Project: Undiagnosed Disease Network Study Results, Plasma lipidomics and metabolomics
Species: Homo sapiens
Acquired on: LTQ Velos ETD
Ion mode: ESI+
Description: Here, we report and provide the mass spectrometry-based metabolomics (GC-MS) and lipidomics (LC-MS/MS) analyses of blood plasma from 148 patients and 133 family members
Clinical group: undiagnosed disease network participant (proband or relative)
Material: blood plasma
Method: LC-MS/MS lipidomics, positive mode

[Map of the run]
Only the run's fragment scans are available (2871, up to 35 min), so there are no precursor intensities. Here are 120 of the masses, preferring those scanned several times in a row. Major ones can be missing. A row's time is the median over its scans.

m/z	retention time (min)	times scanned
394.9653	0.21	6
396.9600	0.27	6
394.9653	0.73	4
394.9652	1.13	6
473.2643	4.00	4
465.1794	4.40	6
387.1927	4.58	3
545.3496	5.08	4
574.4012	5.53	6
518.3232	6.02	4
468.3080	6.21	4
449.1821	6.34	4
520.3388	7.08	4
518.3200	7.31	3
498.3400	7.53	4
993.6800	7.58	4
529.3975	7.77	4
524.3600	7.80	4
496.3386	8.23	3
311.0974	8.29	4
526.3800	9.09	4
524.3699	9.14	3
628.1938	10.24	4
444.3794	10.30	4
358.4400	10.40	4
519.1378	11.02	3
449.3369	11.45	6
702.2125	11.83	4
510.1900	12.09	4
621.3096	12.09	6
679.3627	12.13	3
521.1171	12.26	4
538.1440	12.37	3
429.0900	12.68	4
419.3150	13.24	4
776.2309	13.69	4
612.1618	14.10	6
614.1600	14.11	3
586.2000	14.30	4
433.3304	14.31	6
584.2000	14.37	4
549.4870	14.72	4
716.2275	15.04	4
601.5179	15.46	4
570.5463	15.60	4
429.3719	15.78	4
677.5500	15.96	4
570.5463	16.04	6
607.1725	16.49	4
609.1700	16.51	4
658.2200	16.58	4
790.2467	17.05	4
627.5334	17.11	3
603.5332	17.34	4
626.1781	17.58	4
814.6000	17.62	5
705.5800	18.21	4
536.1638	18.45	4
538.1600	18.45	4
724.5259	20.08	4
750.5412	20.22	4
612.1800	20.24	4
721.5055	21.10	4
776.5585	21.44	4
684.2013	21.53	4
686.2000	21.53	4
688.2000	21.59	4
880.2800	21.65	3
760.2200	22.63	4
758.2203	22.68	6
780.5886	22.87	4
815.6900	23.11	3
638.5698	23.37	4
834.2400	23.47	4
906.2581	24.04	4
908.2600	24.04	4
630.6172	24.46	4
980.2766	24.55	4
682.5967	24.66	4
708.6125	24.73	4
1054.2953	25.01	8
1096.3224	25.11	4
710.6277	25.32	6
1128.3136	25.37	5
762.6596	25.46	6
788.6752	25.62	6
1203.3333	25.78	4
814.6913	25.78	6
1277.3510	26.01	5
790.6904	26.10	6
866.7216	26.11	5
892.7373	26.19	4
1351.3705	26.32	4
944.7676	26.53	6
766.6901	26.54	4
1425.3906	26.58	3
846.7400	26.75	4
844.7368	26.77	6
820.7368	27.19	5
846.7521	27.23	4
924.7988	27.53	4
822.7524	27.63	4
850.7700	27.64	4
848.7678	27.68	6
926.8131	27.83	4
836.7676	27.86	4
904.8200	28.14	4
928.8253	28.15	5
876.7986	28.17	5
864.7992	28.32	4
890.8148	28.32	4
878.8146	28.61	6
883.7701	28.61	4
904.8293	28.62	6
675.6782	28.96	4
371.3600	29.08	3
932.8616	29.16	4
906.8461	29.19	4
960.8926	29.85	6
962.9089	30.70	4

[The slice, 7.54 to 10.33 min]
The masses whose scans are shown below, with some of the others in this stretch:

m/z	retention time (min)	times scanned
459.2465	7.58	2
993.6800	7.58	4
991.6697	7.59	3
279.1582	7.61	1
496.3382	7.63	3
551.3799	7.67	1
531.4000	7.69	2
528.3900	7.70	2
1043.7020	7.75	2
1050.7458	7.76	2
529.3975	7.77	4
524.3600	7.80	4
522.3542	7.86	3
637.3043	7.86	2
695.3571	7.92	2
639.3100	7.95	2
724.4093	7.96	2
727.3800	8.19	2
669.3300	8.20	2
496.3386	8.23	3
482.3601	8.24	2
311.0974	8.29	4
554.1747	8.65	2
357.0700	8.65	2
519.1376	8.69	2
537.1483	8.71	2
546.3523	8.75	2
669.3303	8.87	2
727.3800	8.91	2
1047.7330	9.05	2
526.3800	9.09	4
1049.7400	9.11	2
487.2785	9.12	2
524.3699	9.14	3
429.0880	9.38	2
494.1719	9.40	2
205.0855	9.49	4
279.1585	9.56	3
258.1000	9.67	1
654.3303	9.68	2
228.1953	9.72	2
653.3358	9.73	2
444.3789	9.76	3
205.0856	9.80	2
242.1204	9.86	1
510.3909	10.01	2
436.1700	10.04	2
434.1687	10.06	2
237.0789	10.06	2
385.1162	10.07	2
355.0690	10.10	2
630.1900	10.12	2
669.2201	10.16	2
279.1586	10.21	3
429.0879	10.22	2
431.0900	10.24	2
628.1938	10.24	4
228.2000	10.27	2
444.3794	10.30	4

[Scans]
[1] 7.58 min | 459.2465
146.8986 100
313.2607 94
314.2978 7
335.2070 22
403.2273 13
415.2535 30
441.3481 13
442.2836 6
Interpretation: Tentative composition C21H41NaO7P+. A better scan would help confirm this.

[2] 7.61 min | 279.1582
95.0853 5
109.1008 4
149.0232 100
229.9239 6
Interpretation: Tentatively Dibutyl phthalate, CCCCOC(=O)c1ccccc1C(=O)OCCCC or a related isomer (C16H22O4, [M+H]+). Estimated probability 0.51. Class: Benzene and substituted derivatives.
Peak formulas, by exact mass:
95.0853 C7H11+
109.1008 C8H13+
149.0232 C8H5O3+

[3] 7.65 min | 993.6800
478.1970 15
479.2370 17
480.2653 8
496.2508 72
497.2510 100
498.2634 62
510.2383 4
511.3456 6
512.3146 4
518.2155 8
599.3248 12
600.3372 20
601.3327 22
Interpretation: Tentative composition C48H101N2O14P2+. The selected precursor is its M+2 isotope peak.

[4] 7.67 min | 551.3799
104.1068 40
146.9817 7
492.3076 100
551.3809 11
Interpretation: Losses from the precursor: C3H9N to 492.3076. Small ions: 104.1068 C5H14NO+. Possible markers: 104.1068 (choline). No formula scored well. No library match.

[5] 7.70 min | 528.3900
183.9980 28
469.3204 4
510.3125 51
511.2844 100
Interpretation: Tentative composition C29H54NO7+. A better scan would help confirm this. Some main peaks are unassigned, so the spectrum may be mixed.

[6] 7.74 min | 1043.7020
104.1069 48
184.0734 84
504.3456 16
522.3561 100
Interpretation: Ion formula C52H105N2O14P2+; adduct and structure open. Estimated probability 0.99. Class: Glycerophospholipids.
Peak formulas, by exact mass:
104.1069 C5H14NO+
184.0734 C5H15NO4P+

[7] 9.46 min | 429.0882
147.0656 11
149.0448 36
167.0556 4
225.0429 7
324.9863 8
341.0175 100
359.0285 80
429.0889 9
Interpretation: Reads as siloxane background ion. Estimated probability 0.95.

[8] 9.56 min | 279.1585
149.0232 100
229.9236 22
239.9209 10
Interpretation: Ion C16H23O4+, likely [M+H]+ of C16H22O4; structure open. Estimated probability 0.89. Class: Benzene and substituted derivatives. A better scan would help confirm this.
Possible structures for C16H22O4 [M+H]+ (probability):
Dibutyl phthalate, CCCCOC(=O)c1ccccc1C(=O)OCCCC, p=42%
Diisobutyl phthalate, CC(C)COC(=O)c1ccccc1C(=O)OCC(C)C, p=6%
Octyl hydrogen phthalate, CCCCCCCCOC(=O)c1ccccc1C(=O)O, p=4%
something else, p=48%
Peak formulas, by exact mass:
149.0232 C8H5O3+

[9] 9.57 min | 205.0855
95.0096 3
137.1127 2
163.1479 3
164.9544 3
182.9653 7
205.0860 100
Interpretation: Tentative composition C12H13O3+. A better scan would help confirm this.

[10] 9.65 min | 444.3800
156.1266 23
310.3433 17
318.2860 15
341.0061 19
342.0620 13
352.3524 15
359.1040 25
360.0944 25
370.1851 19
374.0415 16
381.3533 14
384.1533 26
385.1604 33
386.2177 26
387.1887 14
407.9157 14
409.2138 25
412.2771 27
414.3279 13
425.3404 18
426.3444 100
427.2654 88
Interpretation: Tentative composition C24H50N3O4+. A better scan would help confirm this. Some main peaks are unassigned, so the spectrum may be mixed.

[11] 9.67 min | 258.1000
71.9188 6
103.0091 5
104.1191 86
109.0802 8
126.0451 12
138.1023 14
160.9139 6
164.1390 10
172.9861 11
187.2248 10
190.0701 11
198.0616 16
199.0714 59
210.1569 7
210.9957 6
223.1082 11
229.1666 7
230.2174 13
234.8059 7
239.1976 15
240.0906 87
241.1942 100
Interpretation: Losses from the precursor: H2O to 240.0906. Small ions: 138.1023 C7H12N3+. No formula scored well. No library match.

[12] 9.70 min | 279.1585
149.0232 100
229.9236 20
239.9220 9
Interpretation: Ion C16H23O4+, likely [M+H]+ of C16H22O4; structure open. Estimated probability 0.92. Class: Benzene and substituted derivatives.
Peak formulas, by exact mass:
149.0232 C8H5O3+

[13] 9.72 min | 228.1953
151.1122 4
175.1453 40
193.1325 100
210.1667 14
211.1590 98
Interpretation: Ion formula C13H26NO2+; adduct and structure open. A better scan would help confirm this. Some main peaks are unassigned, so the spectrum may be mixed.

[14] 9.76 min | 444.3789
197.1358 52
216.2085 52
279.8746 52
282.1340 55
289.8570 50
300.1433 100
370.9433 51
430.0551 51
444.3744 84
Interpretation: Tentative composition C24H50N3O4+. A better scan would help confirm this.

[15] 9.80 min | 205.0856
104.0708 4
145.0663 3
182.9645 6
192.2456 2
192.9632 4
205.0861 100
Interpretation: Tentative composition C12H13O3+. A better scan would help confirm this.

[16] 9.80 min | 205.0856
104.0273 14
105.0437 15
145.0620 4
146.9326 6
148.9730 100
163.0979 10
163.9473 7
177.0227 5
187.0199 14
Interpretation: Tentative composition C12H13O3+. A better scan would help confirm this. Some main peaks are unassigned, so the spectrum may be mixed.

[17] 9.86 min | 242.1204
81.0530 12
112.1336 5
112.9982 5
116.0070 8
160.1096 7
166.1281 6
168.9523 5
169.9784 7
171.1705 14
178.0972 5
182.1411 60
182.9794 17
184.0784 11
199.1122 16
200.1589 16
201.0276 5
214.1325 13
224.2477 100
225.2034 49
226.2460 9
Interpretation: Tentative composition C12H20NO2S+. A better scan would help confirm this. Some main peaks are unassigned, so the spectrum may be mixed.

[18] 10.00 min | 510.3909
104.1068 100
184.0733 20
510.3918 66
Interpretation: Probably LPC O-18:0, C26H56NO6P, as [M+H]+. Estimated probability 0.75.
Peak formulas, by exact mass:
104.1068 C5H14NO+
184.0733 C5H15NO4P+
510.3918 C26H57NO6P+ precursor

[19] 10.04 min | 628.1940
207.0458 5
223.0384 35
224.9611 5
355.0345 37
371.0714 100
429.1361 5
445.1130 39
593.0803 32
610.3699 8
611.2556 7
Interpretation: Reads as siloxane background ion. A better scan would help confirm this. Estimated probability 0.93.

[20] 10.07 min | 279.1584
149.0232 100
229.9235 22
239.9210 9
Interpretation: Ion C16H23O4+, likely [M+H]+ of C16H22O4; structure open. Estimated probability 0.92. Class: Benzene and substituted derivatives.
Peak formulas, by exact mass:
149.0232 C8H5O3+

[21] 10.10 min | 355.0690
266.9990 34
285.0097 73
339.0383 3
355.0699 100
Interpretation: Reads as siloxane background ion. Estimated probability 0.95.

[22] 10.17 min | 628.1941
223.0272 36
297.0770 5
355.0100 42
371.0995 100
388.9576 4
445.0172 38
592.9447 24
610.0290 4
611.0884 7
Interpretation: Reads as siloxane background ion. A better scan would help confirm this. Estimated probability 0.93.

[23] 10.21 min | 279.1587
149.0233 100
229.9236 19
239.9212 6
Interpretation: Ion C16H23O4+, likely [M+H]+ of C16H22O4; structure open. Estimated probability 0.91. Class: Benzene and substituted derivatives.
Peak formulas, by exact mass:
149.0233 C8H5O3+

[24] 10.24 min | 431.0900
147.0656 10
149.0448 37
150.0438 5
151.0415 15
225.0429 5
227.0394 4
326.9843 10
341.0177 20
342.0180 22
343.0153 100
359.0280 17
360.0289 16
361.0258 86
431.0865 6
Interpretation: Reads as inorganic or metal-containing ion. A better scan would help confirm this. Estimated probability 0.78.

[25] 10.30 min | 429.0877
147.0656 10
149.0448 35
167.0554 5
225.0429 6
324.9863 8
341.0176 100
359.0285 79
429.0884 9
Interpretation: Reads as siloxane background ion. Estimated probability 0.95.

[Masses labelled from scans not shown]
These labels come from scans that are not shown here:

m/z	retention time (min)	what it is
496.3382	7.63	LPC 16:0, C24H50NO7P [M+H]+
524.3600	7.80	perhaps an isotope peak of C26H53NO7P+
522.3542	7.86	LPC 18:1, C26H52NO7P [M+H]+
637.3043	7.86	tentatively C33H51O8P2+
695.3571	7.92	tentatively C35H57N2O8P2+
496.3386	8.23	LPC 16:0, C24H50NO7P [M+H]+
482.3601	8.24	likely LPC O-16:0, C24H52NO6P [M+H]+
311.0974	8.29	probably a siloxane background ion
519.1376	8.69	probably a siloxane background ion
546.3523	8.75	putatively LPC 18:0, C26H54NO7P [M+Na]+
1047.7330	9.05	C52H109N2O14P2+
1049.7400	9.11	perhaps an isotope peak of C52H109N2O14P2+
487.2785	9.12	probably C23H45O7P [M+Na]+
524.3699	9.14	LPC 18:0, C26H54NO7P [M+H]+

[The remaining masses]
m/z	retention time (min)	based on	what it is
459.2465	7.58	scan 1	tentatively C21H41NaO7P+
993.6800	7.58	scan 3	perhaps an isotope peak of C48H101N2O14P2+
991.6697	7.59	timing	probably [2M+H]+ of the molecule that gives 496.3382 (LPC 16:0)
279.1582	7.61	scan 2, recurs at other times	tentatively Dibutyl phthalate or an isomer, C16H22O4 [M+H]+, usually a lab contaminant (perhaps background, or a peak's tail)
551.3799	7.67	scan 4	unassigned
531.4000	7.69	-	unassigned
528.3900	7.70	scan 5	tentatively C29H54NO7+ (the spectrum may be mixed)
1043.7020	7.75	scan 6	C52H105N2O14P2+
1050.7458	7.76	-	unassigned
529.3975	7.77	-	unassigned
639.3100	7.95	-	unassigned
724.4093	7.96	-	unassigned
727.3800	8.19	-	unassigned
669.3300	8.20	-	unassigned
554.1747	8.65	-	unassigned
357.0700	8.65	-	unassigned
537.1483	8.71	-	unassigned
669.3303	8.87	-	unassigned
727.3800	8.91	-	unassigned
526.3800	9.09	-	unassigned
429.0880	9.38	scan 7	probably a siloxane background ion
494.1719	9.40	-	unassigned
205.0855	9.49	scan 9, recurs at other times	tentatively C12H13O3+ (perhaps background, or a peak's tail)
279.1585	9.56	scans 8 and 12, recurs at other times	probably C16H22O4 [M+H]+ (perhaps background, or a peak's tail)
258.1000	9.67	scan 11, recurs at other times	unassigned (perhaps background, or a peak's tail)
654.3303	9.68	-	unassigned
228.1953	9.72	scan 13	probably C13H26NO2+ (the spectrum may be mixed)
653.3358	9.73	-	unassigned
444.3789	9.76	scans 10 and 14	tentatively C24H50N3O4+ (the spectrum may be mixed)
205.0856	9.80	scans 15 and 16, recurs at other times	tentatively C12H13O3+ (perhaps background, or a peak's tail)
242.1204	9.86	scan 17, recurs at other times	tentatively C12H20NO2S+ (the spectrum may be mixed) (perhaps background, or a peak's tail)
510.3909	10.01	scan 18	likely LPC O-18:0, C26H56NO6P [M+H]+
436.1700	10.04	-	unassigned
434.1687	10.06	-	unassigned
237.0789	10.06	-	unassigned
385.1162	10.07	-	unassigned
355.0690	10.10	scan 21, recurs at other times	probably a siloxane background ion (perhaps background, or a peak's tail)
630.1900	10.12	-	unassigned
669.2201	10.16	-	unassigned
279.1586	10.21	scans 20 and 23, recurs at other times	probably C16H22O4 [M+H]+ (perhaps background, or a peak's tail)
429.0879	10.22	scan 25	probably a siloxane background ion
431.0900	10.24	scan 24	probably an inorganic or metal-containing ion
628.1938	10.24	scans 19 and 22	probably a siloxane background ion
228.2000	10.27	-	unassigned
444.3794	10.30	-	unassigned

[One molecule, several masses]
- At 7.63 min, 2 masses probably come from one molecule, LPC 16:0 (C24H50NO7P): 496.3382 [M+H]+ and 991.6697 [2M+H]+.